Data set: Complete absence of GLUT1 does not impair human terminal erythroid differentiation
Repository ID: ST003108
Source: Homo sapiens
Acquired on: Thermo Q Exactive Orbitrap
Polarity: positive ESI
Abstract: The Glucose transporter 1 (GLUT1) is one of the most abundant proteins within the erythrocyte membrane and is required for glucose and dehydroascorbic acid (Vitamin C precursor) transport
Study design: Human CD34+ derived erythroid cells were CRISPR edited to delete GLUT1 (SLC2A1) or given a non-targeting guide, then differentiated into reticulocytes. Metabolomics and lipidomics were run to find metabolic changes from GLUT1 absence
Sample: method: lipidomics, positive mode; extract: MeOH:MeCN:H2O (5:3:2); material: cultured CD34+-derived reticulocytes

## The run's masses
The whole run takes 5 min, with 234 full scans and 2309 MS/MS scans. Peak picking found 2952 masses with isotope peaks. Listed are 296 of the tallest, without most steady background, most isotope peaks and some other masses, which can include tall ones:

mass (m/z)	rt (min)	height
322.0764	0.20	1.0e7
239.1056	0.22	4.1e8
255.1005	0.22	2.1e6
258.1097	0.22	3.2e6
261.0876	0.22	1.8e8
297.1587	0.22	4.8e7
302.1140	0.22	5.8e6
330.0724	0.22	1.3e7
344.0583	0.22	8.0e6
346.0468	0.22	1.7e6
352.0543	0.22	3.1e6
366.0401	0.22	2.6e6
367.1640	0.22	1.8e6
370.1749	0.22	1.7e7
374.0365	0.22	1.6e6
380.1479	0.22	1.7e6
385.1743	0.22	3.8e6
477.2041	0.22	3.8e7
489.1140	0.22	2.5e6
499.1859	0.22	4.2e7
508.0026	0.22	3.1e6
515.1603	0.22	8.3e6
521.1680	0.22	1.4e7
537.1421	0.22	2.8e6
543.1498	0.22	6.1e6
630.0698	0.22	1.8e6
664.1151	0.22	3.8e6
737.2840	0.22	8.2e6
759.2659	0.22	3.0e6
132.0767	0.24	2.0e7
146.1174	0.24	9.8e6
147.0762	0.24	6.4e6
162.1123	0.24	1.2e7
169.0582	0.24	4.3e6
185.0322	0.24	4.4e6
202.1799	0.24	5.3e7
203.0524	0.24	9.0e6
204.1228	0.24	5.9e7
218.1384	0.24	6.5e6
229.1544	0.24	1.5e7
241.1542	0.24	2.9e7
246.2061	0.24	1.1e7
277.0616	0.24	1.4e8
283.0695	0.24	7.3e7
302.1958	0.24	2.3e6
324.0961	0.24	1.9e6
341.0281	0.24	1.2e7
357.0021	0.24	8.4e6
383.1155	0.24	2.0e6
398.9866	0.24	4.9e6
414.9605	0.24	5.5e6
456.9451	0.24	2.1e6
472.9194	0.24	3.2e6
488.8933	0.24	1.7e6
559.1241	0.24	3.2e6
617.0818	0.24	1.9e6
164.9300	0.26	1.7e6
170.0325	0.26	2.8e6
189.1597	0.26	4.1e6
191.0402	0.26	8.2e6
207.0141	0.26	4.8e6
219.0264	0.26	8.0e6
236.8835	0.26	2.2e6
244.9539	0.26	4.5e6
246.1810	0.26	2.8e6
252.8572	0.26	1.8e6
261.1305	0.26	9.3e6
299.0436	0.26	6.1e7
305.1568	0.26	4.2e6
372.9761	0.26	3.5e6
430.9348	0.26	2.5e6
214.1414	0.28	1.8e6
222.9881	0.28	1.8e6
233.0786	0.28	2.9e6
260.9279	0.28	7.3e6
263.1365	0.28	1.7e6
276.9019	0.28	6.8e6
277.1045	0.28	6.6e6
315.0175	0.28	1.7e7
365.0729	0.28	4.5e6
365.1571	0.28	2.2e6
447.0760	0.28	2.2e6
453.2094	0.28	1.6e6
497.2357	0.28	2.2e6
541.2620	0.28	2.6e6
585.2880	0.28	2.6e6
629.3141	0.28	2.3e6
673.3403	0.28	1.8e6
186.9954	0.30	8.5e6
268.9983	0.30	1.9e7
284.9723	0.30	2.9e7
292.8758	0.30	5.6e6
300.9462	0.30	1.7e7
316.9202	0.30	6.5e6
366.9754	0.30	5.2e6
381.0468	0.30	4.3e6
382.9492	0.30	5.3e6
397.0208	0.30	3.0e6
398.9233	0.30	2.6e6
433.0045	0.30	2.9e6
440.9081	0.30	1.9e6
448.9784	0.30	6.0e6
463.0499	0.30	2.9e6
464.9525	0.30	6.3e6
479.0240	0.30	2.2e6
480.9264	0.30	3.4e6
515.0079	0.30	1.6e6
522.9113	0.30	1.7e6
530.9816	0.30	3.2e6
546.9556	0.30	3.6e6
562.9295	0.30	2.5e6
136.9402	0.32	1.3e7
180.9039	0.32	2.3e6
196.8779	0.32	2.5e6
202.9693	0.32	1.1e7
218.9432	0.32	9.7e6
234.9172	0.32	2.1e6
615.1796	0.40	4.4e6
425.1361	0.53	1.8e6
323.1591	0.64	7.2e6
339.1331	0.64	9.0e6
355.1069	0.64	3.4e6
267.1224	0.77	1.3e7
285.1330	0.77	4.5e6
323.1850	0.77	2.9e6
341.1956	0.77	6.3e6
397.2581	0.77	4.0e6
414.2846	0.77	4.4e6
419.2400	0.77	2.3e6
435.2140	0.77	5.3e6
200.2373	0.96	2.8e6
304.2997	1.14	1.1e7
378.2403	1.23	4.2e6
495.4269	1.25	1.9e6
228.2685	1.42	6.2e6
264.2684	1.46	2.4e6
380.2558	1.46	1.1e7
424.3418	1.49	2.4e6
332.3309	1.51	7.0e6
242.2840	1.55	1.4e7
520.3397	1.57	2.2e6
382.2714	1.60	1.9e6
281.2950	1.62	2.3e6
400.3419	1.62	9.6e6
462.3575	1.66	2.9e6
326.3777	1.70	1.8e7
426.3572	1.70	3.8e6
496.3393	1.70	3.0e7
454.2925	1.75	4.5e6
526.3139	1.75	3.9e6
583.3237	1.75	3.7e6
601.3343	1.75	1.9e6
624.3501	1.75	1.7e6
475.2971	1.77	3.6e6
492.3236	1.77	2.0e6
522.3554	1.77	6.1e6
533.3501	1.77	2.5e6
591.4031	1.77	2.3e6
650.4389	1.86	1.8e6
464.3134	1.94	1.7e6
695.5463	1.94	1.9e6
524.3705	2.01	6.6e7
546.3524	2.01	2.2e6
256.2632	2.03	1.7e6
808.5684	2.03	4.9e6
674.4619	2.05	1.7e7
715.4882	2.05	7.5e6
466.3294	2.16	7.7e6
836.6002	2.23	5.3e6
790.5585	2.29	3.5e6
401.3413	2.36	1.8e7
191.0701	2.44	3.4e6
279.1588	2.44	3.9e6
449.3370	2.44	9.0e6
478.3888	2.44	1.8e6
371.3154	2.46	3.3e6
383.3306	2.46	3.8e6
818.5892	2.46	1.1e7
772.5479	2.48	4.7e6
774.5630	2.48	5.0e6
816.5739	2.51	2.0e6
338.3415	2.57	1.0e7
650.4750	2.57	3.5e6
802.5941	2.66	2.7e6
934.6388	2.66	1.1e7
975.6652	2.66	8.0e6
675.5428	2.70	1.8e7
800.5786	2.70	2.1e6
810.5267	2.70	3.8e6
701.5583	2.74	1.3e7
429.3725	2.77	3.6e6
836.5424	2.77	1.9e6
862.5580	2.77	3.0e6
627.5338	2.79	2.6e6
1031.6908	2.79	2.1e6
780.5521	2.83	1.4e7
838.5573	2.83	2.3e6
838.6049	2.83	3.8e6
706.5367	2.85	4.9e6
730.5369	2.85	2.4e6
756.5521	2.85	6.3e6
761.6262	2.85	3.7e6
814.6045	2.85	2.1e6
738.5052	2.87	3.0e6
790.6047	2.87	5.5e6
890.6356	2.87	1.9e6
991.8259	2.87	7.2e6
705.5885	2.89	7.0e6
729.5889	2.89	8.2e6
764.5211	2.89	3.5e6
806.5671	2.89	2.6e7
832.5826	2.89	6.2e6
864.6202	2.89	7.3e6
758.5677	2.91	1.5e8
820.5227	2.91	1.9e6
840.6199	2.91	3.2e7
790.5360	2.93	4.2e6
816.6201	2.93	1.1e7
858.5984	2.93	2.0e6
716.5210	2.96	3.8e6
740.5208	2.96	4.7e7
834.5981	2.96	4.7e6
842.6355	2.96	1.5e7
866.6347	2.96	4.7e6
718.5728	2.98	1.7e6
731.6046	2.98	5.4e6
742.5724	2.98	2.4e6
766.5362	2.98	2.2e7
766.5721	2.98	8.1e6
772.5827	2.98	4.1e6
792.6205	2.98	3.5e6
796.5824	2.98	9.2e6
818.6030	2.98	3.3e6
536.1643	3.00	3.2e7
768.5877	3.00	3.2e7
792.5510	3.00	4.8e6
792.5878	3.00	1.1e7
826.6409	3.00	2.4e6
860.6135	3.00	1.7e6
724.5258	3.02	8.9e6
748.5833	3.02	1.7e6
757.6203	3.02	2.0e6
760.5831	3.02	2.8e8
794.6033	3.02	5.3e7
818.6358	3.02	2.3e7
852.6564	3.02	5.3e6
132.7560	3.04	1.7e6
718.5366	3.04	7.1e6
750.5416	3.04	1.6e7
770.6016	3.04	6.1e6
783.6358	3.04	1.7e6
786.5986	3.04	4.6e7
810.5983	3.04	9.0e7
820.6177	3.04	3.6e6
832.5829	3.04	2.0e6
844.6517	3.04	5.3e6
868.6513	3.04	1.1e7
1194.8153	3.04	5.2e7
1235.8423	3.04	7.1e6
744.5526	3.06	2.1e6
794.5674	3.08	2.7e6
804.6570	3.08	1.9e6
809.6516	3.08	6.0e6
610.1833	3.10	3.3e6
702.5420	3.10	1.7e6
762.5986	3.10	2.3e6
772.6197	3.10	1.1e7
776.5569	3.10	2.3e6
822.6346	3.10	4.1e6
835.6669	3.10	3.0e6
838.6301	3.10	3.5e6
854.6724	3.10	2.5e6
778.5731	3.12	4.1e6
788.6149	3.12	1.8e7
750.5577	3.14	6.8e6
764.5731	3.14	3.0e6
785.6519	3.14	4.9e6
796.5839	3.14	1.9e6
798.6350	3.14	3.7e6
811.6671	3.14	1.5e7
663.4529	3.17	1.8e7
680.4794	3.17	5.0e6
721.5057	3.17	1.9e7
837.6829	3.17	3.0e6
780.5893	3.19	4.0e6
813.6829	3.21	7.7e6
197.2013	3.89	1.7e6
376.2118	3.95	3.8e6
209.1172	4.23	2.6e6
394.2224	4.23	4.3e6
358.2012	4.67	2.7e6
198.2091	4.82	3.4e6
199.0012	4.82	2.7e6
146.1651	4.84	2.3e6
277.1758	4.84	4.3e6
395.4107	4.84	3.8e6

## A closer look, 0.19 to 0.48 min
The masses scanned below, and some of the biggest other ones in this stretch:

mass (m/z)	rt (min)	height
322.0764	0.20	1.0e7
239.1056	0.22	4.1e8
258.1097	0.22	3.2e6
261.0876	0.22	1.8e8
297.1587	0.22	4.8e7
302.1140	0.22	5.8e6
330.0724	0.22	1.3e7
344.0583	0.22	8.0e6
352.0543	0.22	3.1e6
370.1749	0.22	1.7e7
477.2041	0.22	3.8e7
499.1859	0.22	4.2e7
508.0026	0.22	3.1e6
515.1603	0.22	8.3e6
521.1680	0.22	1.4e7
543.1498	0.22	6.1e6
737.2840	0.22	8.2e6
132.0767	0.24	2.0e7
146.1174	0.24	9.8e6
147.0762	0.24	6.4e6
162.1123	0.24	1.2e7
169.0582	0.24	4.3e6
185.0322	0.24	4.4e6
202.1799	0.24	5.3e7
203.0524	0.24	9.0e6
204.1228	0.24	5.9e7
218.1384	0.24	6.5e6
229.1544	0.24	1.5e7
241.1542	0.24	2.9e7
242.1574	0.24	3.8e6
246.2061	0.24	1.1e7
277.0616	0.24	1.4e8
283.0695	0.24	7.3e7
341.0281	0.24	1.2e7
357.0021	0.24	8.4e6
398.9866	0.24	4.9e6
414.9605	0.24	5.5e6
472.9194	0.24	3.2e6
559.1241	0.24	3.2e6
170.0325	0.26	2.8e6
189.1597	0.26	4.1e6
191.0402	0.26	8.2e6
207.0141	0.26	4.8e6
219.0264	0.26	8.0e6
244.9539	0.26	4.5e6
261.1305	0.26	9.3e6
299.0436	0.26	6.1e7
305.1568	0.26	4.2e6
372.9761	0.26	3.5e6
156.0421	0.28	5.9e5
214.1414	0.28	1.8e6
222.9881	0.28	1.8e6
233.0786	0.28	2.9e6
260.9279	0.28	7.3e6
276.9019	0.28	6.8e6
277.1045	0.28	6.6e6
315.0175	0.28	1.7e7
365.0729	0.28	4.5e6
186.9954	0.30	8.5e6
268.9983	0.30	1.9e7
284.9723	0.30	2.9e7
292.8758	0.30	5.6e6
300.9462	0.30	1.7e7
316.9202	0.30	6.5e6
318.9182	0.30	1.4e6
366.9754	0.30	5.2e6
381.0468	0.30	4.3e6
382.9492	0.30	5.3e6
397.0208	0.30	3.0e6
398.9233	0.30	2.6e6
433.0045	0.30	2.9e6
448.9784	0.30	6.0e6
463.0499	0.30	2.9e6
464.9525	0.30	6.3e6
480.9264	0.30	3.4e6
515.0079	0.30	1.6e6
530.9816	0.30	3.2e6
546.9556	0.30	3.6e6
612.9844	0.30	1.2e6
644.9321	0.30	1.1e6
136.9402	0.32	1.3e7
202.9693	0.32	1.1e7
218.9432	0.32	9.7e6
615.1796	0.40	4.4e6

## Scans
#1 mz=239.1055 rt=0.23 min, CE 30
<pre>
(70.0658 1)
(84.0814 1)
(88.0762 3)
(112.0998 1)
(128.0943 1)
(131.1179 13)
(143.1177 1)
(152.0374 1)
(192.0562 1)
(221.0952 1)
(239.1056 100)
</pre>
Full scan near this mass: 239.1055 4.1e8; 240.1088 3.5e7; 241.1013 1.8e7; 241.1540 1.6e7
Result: Neutral formula C8H18N2O4S ([M+H]+); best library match 4-(2-Hydroxyethyl)-1-piperazineethanesulfonic acid, SMILES O=S(=O)([O-])CCN1CC[NH+](CCO)CC1.
Assigned peaks:
- 70.0658 = C4H8N+
- 84.0814 = C5H10N+
- 88.0762 = C4H10NO+
- 131.1179 = C6H15N2O+
- 143.1177 = C7H15N2O+ (loss of CH4O3S)
- 152.0374 = C4H10NO3S+ (loss of C4H9NO)
- 221.0952 = C8H17N2O3S+ (loss of H2O)
- 239.1056 = C8H19N2O4S+ precursor

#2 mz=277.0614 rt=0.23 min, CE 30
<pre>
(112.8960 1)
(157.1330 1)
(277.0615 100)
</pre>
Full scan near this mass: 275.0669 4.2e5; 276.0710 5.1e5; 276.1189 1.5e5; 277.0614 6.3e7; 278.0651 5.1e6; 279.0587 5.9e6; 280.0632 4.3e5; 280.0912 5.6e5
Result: Comes out with scan 1, and the two masses fit one molecule, C8H18N2O4S, as [M+H]+ there and [M+K]+ here. That would make the ion C8H18KN2O4S+.

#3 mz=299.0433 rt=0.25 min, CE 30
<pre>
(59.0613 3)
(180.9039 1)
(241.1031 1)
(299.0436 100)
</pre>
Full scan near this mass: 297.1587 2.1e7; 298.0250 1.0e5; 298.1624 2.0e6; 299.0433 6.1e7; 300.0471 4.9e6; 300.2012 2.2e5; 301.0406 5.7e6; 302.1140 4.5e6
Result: Best ion formula, uncertain: C8H17KN2NaO4S+. This ion alone may not settle the call. (p = 0.78).
Assigned peaks:
- 59.0613 = C2H7N2+
- 299.0436 = C8H17KN2NaO4S+ precursor

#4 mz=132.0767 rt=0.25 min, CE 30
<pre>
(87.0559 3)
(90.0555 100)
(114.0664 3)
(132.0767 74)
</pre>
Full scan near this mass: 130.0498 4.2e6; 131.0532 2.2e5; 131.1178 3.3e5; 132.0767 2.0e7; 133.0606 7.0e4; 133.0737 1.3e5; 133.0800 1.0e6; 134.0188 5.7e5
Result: [M+H]+ of C4H9N3O2, probably Creatine, CN(CC(=O)O)C(=N)N. (p = 0.85). Likely class: Carboxylic acids and derivatives.
Assigned peaks:
- 90.0555 = C3H8NO2+ (loss of CH2N2)
- 132.0767 = C4H10N3O2+ precursor
Candidates for C4H9N3O2 [M+H]+, with the chance of each:
- Creatine, CN(CC(=O)O)C(=N)N: 0.85
- none of these: 0.15

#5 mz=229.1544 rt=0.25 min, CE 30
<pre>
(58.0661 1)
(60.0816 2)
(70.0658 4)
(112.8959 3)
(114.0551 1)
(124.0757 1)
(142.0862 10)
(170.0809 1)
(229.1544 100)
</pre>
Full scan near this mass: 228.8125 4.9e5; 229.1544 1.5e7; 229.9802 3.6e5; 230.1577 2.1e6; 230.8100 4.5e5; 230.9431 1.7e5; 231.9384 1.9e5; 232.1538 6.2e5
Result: Tentatively Tmap, CC(C(=O)N1CCCC1C(=O)[O-])[N+](C)(C)C (C11H21N2O3, [M]+). (p = 0.70). Likely class: Carboxylic acids and derivatives.
Assigned peaks:
- 58.0661 = C3H8N+
- 60.0816 = C3H10N+
- 70.0658 = C4H8N+
- 114.0551 = C5H8NO2+
- 124.0757 = C7H10NO+
- 142.0862 = C7H12NO2+ (loss of C4H9NO)
- 170.0809 = C8H12NO3+ (loss of C3H9N)
- 229.1544 = C11H21N2O3+ precursor
Candidates for C11H20N2O3 [M]+, with the chance of each:
- Tmap, CC(C(=O)N1CCCC1C(=O)[O-])[N+](C)(C)C: 0.70
- none of these: 0.30

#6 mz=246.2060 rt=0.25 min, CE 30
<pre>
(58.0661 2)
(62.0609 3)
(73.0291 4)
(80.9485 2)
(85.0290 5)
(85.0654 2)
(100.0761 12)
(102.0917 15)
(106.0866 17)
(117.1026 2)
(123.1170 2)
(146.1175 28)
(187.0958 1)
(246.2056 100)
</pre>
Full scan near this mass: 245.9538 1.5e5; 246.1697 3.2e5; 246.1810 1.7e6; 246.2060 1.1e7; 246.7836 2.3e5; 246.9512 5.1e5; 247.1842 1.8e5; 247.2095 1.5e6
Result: Candidate ion formulas, none certain: C13H28NO3+, score 0.87. If right, neutral C13H27NO3, [M+H]+. Assuming C13H28NO3+: fragment formulas: 146.1175 C7H16NO2+, 123.1170 C9H15+, 106.0866 C4H12NO2+, 102.0917 C5H12NO+, 100.0761 C5H10NO+, 85.0654 C5H9O+, 85.0290 C4H5O2+, 73.0291 C3H5O2+, 62.0609 C2H8NO+, 58.0661 C3H8N+. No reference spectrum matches. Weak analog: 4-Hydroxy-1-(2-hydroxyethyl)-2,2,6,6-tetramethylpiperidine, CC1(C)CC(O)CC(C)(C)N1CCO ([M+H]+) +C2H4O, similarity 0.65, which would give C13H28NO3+.

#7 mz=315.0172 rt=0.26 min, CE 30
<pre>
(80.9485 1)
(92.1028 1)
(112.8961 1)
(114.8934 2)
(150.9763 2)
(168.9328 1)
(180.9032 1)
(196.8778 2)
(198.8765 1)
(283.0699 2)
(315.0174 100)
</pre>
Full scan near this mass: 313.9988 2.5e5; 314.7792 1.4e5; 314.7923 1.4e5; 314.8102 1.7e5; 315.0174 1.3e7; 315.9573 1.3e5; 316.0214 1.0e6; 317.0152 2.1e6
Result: Likely inorganic or metal-containing ion. (p = 0.80)

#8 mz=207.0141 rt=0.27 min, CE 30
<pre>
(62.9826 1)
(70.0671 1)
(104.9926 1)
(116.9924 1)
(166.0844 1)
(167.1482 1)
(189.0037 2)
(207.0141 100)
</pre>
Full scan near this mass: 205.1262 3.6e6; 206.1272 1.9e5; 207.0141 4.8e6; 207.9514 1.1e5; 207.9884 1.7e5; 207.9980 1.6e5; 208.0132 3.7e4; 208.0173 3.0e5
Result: Ion formula C5H9KN2NaO3+; adduct and structure open. This ion alone may not settle the call.

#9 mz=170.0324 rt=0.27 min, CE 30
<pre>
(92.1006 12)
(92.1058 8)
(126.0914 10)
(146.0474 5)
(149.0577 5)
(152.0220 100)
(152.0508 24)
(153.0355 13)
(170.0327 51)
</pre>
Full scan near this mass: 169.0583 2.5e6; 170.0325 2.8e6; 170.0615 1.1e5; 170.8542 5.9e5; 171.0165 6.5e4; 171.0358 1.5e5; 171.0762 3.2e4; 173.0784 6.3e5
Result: Appears at about the same time as scan 4, and together they fit one molecule, C4H9N3O2, as [M+H]+ there and [M+K]+ here. [M+K]+ of C4H9N3O2, probably Creatine, CN(CC(=O)O)C(=N)N. (p = 0.77). Likely class: Carboxylic acids and derivatives. This ion alone may not settle the call.
Assigned peaks:
- 152.0220 = C4H7KN3O+ (loss of H2O)
- 170.0327 = C4H9KN3O2+ precursor

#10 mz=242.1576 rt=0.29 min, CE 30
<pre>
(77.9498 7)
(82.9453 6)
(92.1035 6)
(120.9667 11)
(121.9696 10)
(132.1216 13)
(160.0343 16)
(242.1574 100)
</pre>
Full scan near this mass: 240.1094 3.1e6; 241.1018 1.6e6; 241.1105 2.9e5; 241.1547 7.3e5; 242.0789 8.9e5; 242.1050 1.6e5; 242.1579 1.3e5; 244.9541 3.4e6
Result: Best ion formula, uncertain: C12H21N2O3+. The selected precursor is its M+1 isotope peak. The spectrum may be mixed.

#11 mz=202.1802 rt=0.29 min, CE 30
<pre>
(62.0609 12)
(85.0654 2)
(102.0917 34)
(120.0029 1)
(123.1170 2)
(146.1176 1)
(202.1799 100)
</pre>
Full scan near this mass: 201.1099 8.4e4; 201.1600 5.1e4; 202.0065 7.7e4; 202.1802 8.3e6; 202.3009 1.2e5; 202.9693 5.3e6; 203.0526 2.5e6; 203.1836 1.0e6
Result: [M+H]+ of C11H23NO2, probably 4-Hydroxy-1-(2-hydroxyethyl)-2,2,6,6-tetramethylpiperidine, CC1(C)CC(O)CC(C)(C)N1CCO. (p = 0.78). Likely class: Piperidines.
Assigned peaks:
- 62.0609 = C2H8NO+
- 85.0654 = C5H9O+
- 102.0917 = C5H12NO+
- 123.1170 = C9H15+
- 202.1799 = C11H24NO2+ precursor
Candidates for C11H23NO2 [M+H]+, with the chance of each:
- 4-Hydroxy-1-(2-hydroxyethyl)-2,2,6,6-tetramethylpiperidine, CC1(C)CC(O)CC(C)(C)N1CCO: 0.78
- 1-(2-hydroxyethyl)-2,2,5,6-tetramethylpiperidin-4-ol, CC1C(O)CC(C)(C)N(CCO)C1C: 0.04
- 1-(2-hydroxyethyl)-2,2,5,5-tetramethylpiperidin-4-ol, CC1(C)CN(CCO)C(C)(C)CC1O: 0.04
- none of these: 0.14

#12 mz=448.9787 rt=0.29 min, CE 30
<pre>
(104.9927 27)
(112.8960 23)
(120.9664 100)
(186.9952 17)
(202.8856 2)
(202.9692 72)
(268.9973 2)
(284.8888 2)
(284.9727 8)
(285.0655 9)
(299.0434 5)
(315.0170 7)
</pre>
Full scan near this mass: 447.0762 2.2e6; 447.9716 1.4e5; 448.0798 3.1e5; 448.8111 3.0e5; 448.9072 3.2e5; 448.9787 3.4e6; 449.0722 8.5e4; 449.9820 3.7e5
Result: Likely inorganic or metal-containing ion. (p = 0.80)

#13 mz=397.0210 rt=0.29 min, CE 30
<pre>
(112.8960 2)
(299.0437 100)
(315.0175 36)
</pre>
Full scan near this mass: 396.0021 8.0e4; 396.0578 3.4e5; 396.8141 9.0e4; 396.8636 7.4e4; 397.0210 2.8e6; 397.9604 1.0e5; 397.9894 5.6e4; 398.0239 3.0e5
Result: Candidate ion formulas, none certain: C10H14N4O9PS+, score 0.54. If right, neutral C10H13N4O9PS, [M+H]+. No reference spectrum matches.

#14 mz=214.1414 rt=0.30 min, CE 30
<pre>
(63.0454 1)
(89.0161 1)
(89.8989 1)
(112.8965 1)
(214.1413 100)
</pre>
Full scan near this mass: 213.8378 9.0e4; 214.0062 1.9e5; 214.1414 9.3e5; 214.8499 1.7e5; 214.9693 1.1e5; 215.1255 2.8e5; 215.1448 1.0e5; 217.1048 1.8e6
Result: Ion formula C9H21NNaO3+; adduct and structure open. This ion alone may not settle the call.

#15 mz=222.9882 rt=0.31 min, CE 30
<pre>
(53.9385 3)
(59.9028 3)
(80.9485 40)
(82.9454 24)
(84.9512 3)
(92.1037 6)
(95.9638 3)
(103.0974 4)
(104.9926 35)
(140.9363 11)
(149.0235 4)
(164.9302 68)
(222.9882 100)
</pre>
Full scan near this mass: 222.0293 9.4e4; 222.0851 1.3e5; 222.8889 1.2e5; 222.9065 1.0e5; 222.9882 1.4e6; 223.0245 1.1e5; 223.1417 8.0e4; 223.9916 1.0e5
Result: Likely inorganic or metal-containing ion. (p = 0.80)

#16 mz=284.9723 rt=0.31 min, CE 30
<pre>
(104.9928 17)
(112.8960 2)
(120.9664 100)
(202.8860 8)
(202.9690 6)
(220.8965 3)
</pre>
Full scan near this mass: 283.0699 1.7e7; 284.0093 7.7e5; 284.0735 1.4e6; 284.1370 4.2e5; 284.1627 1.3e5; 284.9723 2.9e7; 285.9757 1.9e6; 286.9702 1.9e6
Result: Likely inorganic or metal-containing ion. (p = 0.80)

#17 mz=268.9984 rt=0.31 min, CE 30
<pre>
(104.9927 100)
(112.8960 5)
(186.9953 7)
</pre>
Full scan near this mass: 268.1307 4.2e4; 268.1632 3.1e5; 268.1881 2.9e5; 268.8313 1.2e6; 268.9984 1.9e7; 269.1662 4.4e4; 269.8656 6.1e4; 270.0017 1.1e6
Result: Probably not a sample metabolite as such: salt cluster ion, C6H9O6Na4+. (p = 0.97)

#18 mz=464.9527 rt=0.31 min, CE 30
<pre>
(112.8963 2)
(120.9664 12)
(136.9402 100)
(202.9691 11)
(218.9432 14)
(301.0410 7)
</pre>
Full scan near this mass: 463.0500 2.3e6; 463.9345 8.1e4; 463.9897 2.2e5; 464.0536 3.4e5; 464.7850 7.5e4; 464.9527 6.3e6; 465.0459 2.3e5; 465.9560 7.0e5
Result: Likely inorganic or metal-containing ion. (p = 0.80)

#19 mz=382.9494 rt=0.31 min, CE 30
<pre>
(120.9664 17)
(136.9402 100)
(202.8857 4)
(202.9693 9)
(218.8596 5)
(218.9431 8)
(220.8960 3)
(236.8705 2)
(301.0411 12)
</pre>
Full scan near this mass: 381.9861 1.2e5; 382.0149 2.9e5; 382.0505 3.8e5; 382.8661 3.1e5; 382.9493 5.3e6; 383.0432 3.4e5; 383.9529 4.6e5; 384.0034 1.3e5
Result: Likely inorganic or metal-containing ion. (p = 0.80)

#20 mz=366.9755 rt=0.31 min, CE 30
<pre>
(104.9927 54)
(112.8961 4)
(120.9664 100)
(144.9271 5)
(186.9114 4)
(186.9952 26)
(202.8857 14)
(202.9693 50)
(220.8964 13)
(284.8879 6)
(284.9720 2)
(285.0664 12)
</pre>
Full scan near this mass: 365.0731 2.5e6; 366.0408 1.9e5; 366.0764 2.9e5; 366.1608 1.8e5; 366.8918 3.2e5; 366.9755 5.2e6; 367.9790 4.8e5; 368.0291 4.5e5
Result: Probably not a sample metabolite as such: salt cluster ion, C6H12O10PNa4+. (p = 0.93)

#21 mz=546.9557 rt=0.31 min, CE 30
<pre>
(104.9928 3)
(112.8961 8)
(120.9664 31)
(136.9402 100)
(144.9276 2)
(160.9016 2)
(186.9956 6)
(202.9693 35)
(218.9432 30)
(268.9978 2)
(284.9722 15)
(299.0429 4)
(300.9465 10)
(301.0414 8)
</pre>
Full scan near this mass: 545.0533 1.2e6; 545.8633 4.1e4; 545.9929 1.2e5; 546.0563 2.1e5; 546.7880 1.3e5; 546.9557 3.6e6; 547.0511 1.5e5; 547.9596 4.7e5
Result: Likely inorganic or metal-containing ion. (p = 0.80)

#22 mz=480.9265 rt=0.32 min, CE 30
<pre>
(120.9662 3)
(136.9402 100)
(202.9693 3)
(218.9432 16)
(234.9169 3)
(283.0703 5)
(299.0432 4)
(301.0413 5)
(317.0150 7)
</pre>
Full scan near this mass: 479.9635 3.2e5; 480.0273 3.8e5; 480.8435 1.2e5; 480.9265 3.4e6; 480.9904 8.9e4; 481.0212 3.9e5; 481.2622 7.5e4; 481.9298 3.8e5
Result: Likely inorganic or metal-containing ion. (p = 0.80)

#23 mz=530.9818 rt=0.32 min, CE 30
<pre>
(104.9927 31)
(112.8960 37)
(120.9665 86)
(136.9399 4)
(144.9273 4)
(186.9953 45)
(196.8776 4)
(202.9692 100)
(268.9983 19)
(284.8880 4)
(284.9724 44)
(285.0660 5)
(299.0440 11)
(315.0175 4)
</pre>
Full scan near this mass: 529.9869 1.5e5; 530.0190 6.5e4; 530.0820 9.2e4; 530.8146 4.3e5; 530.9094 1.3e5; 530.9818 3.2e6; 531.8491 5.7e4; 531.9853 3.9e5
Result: Likely inorganic or metal-containing ion. (p = 0.80)

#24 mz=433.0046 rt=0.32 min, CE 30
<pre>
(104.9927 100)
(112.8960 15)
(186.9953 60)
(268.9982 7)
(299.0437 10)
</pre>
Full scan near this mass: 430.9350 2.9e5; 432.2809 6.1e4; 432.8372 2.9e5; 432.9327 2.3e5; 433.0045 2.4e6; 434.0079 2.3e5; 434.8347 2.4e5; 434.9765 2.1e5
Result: Probably not a sample metabolite as such: salt cluster ion, C10H15O10Na6+. (p = 0.87)

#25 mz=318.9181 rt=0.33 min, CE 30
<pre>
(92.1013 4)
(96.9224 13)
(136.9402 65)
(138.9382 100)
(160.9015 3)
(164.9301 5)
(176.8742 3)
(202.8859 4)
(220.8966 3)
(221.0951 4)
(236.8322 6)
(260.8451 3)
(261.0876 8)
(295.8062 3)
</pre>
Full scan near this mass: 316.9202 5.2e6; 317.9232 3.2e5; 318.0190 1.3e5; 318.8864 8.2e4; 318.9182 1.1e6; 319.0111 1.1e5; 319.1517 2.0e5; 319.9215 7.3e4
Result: Likely inorganic or metal-containing ion. (p = 0.80)

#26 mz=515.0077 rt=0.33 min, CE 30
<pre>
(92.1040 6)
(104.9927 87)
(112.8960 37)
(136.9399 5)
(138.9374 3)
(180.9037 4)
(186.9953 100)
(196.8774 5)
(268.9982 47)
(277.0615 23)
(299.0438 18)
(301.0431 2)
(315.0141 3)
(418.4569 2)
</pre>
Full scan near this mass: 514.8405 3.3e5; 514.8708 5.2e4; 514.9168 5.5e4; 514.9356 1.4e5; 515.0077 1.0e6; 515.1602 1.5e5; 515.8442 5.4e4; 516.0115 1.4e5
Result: Probably not a sample metabolite as such: salt cluster ion, C12H18O12Na7+. (p = 0.57)

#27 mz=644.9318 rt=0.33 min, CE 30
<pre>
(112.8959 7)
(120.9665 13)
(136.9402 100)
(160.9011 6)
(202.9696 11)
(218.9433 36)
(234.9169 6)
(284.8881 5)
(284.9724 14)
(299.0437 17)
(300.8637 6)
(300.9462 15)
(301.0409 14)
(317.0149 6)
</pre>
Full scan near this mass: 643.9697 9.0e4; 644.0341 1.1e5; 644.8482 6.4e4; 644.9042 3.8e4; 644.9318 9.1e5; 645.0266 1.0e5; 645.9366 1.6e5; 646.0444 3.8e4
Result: Likely inorganic or metal-containing ion. (p = 0.80)

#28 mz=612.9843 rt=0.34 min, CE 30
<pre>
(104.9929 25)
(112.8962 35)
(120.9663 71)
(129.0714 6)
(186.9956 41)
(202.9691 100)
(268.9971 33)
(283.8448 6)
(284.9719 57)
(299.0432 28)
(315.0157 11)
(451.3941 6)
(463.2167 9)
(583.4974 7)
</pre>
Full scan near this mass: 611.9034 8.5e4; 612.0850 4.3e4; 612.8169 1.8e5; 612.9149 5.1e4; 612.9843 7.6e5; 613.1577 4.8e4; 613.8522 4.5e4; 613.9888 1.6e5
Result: Likely inorganic or metal-containing ion. (p = 0.80)

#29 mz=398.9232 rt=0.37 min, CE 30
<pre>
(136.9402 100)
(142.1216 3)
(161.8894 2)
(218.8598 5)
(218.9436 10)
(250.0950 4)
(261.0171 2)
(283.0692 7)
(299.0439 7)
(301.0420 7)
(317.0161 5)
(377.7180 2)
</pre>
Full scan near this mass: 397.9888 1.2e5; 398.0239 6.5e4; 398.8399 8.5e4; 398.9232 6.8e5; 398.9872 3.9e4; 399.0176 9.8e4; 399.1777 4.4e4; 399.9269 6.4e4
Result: Likely inorganic or metal-containing ion. (p = 0.80)

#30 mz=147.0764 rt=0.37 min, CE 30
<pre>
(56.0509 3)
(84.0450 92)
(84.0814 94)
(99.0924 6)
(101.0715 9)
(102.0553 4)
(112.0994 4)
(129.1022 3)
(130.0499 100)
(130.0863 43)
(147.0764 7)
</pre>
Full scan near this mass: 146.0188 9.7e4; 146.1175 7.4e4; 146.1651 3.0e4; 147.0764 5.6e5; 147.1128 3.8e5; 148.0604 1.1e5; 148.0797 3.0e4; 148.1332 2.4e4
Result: C5H10N2O3, seen as [M+H]+; assigned to Glutamine, NC(=O)CCC(N)C(=O)O. (p = 0.92). Likely class: Carboxylic acids and derivatives.
Assigned peaks:
- 84.0450 = C4H6NO+ (loss of CH5NO2)
- 101.0715 = C4H9N2O+ (loss of CH2O2)
- 102.0553 = C4H8NO2+ (loss of CH3NO)
- 130.0499 = C5H8NO3+ (loss of NH3)
- 147.0764 = C5H11N2O3+ precursor
Candidates for C5H10N2O3 [M+H]+, with the chance of each:
- Glutamine, NC(=O)CCC(N)C(=O)O: 0.92
- none of these: 0.08

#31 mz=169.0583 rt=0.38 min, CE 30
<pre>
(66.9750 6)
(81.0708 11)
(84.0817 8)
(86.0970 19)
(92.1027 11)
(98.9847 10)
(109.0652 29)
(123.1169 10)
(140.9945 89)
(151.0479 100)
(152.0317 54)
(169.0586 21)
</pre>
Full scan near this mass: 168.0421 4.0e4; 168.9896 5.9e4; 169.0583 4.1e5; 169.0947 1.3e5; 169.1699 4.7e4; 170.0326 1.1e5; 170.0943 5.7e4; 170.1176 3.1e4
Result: Comes out with scan 30, and the two masses fit one molecule, C5H10N2O3, as [M+H]+ there and [M+Na]+ here. So this ion is probably C5H10N2NaO3+.

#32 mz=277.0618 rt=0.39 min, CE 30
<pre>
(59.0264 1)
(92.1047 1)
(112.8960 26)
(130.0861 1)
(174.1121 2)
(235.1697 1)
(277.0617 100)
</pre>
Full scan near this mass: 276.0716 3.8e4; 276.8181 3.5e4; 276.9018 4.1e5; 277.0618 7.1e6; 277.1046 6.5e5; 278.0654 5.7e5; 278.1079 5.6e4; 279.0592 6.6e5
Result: Comes out with scan 1, and the two masses fit one molecule, C8H18N2O4S, as [M+H]+ there and [M+K]+ here. That would make the ion C8H18KN2O4S+.

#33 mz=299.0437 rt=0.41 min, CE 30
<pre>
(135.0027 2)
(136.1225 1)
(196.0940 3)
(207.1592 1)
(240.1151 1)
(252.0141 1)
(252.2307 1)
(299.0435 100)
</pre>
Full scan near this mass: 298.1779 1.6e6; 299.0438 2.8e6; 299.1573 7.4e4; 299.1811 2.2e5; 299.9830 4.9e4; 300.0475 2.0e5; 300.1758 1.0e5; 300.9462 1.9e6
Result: Best ion formula, uncertain: C8H17KN2NaO4S+. This ion alone may not settle the call.

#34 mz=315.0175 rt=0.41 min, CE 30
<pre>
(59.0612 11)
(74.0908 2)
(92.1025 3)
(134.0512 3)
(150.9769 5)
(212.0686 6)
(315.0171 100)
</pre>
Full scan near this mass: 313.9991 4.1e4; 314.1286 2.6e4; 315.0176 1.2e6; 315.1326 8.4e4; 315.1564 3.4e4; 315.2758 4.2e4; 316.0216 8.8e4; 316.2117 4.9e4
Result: Likely inorganic or metal-containing ion. A better scan would help confirm this. (p = 0.78)

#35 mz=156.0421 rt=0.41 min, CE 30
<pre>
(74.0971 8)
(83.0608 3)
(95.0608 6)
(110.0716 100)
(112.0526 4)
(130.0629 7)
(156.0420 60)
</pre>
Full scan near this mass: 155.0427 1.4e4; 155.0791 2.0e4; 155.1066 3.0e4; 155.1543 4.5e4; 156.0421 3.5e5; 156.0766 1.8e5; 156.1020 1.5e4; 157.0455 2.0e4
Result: Best ion formula, uncertain: C3H11NO4P+. The call may need more than this one scan. Much of the strong signal is not assigned to this ion.

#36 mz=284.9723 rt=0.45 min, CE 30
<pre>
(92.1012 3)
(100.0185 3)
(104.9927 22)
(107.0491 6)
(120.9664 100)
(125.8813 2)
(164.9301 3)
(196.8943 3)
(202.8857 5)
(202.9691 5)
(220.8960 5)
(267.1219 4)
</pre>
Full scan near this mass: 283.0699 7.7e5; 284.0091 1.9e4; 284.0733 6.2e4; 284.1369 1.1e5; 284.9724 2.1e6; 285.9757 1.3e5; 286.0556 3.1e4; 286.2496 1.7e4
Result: Likely inorganic or metal-containing ion. (p = 0.80)

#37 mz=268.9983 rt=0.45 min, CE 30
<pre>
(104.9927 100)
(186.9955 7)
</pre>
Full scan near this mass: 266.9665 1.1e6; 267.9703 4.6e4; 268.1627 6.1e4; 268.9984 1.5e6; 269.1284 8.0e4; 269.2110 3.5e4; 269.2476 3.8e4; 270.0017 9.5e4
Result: Probably not a sample metabolite as such: salt cluster ion, C6H9O6Na4+. (p = 0.97)

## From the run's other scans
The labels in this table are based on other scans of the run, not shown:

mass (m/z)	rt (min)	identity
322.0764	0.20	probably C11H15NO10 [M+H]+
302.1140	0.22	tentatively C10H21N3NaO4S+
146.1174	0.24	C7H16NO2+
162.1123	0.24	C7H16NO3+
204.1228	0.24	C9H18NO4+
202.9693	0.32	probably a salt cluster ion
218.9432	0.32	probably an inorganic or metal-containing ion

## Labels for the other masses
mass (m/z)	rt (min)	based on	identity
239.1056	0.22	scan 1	putatively 4-(2-Hydroxyethyl)-1-piperazineethanesulfonic acid, C8H18N2O4S [M+H]+, usually a lab contaminant
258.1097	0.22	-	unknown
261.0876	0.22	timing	probably [M+Na]+ of the molecule that gives 239.1056 (C8H18N2O4S), usually a lab contaminant
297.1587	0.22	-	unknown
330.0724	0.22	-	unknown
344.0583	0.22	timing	probably [M+Na]+ of the molecule that gives 322.0764 (C11H15NO10)
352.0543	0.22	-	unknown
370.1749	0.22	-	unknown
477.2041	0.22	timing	probably [2M+H]+ of the molecule that gives 239.1056 (C8H18N2O4S), usually a lab contaminant
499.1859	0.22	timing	probably [2M+Na]+ of the molecule that gives 239.1056 (C8H18N2O4S), usually a lab contaminant
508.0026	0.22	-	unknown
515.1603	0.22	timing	probably [2M+K]+ of the molecule that gives 239.1056 (C8H18N2O4S), usually a lab contaminant
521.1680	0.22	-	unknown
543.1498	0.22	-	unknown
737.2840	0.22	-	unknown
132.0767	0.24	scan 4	likely Creatine, C4H9N3O2 [M+H]+
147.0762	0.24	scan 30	Glutamine, C5H10N2O3 [M+H]+
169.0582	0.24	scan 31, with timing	probably [M+Na]+ of the molecule that gives 147.0762 (Glutamine)
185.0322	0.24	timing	probably [M+K]+ of the molecule that gives 147.0762 (Glutamine)
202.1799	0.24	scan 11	likely 4-Hydroxy-1-(2-hydroxyethyl)-2,2,6,6-tetramethylpiperidine, C11H23NO2 [M+H]+, usually a lab contaminant
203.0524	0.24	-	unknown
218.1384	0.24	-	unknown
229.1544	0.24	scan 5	tentatively Tmap, C11H21N2O3 [M]+
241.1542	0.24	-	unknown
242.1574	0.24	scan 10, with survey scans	probably an isotope peak of 241.1542
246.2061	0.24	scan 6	unknown
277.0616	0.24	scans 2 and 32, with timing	probably [M+K]+ of the molecule that gives 239.1056 (C8H18N2O4S), usually a lab contaminant
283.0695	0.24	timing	probably [M+2Na-H]+ of the molecule that gives 239.1056 (C8H18N2O4S), usually a lab contaminant
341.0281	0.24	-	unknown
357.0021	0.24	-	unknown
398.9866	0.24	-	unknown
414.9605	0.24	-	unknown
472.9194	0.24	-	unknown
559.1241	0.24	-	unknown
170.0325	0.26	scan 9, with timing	probably [M+K]+ of the molecule that gives 132.0767 (likely Creatine)
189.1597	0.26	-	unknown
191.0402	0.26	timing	probably [M+2Na-H]+ of the molecule that gives 147.0762 (Glutamine)
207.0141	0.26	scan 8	probably C5H9KN2NaO3+
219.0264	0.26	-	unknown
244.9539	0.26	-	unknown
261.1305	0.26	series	probably a PEG-type polymer or detergent, in a series with steps of C2H4O
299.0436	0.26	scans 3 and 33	tentatively C8H17KN2NaO4S+
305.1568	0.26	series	probably a PEG-type polymer or detergent, in a series with steps of C2H4O
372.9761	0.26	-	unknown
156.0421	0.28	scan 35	tentatively C3H11NO4P+ (the spectrum may be mixed)
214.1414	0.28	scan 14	probably C9H21NNaO3+
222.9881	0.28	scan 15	probably an inorganic or metal-containing ion
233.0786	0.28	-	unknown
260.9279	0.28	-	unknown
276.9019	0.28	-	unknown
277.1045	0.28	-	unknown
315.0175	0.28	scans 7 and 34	probably an inorganic or metal-containing ion
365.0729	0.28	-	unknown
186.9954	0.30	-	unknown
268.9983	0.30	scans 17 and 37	probably a salt cluster ion
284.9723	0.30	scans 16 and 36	probably an inorganic or metal-containing ion
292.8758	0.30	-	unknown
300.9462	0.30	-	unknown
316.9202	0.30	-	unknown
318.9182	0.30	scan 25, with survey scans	probably an isotope peak of 316.9202
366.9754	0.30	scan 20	probably a salt cluster ion
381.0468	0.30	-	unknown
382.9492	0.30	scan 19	probably an inorganic or metal-containing ion
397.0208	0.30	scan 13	unknown
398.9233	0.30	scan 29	probably an inorganic or metal-containing ion
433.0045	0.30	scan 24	probably a salt cluster ion
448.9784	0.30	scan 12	probably an inorganic or metal-containing ion
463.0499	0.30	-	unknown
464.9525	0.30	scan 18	probably an inorganic or metal-containing ion
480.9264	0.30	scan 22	probably an inorganic or metal-containing ion
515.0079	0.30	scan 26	probably a salt cluster ion
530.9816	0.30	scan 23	probably an inorganic or metal-containing ion
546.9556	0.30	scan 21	probably an inorganic or metal-containing ion
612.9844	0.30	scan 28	probably an inorganic or metal-containing ion
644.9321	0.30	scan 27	probably an inorganic or metal-containing ion
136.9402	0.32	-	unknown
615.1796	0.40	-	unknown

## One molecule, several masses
- At 0.20 min, 2 masses probably come from one molecule, C11H15NO10: 322.0764 [M+H]+ and 344.0583 [M+Na]+.
- At 0.22 min, 7 masses probably come from one molecule, putatively 4-(2-Hydroxyethyl)-1-piperazineethanesulfonic acid (C8H18N2O4S), usually a lab contaminant: 239.1056 [M+H]+, 261.0876 [M+Na]+, 277.0616 [M+K]+, 283.0695 [M+2Na-H]+, 477.2041 [2M+H]+, 499.1859 [2M+Na]+ and 515.1603 [2M+K]+.
- At 0.24 min, 2 masses probably come from one molecule, likely Creatine (C4H9N3O2): 132.0767 [M+H]+ and 170.0325 [M+K]+.
- At 0.24 min, 4 masses probably come from one molecule, Glutamine (C5H10N2O3): 147.0762 [M+H]+, 169.0582 [M+Na]+, 185.0322 [M+K]+ and 191.0402 [M+2Na-H]+.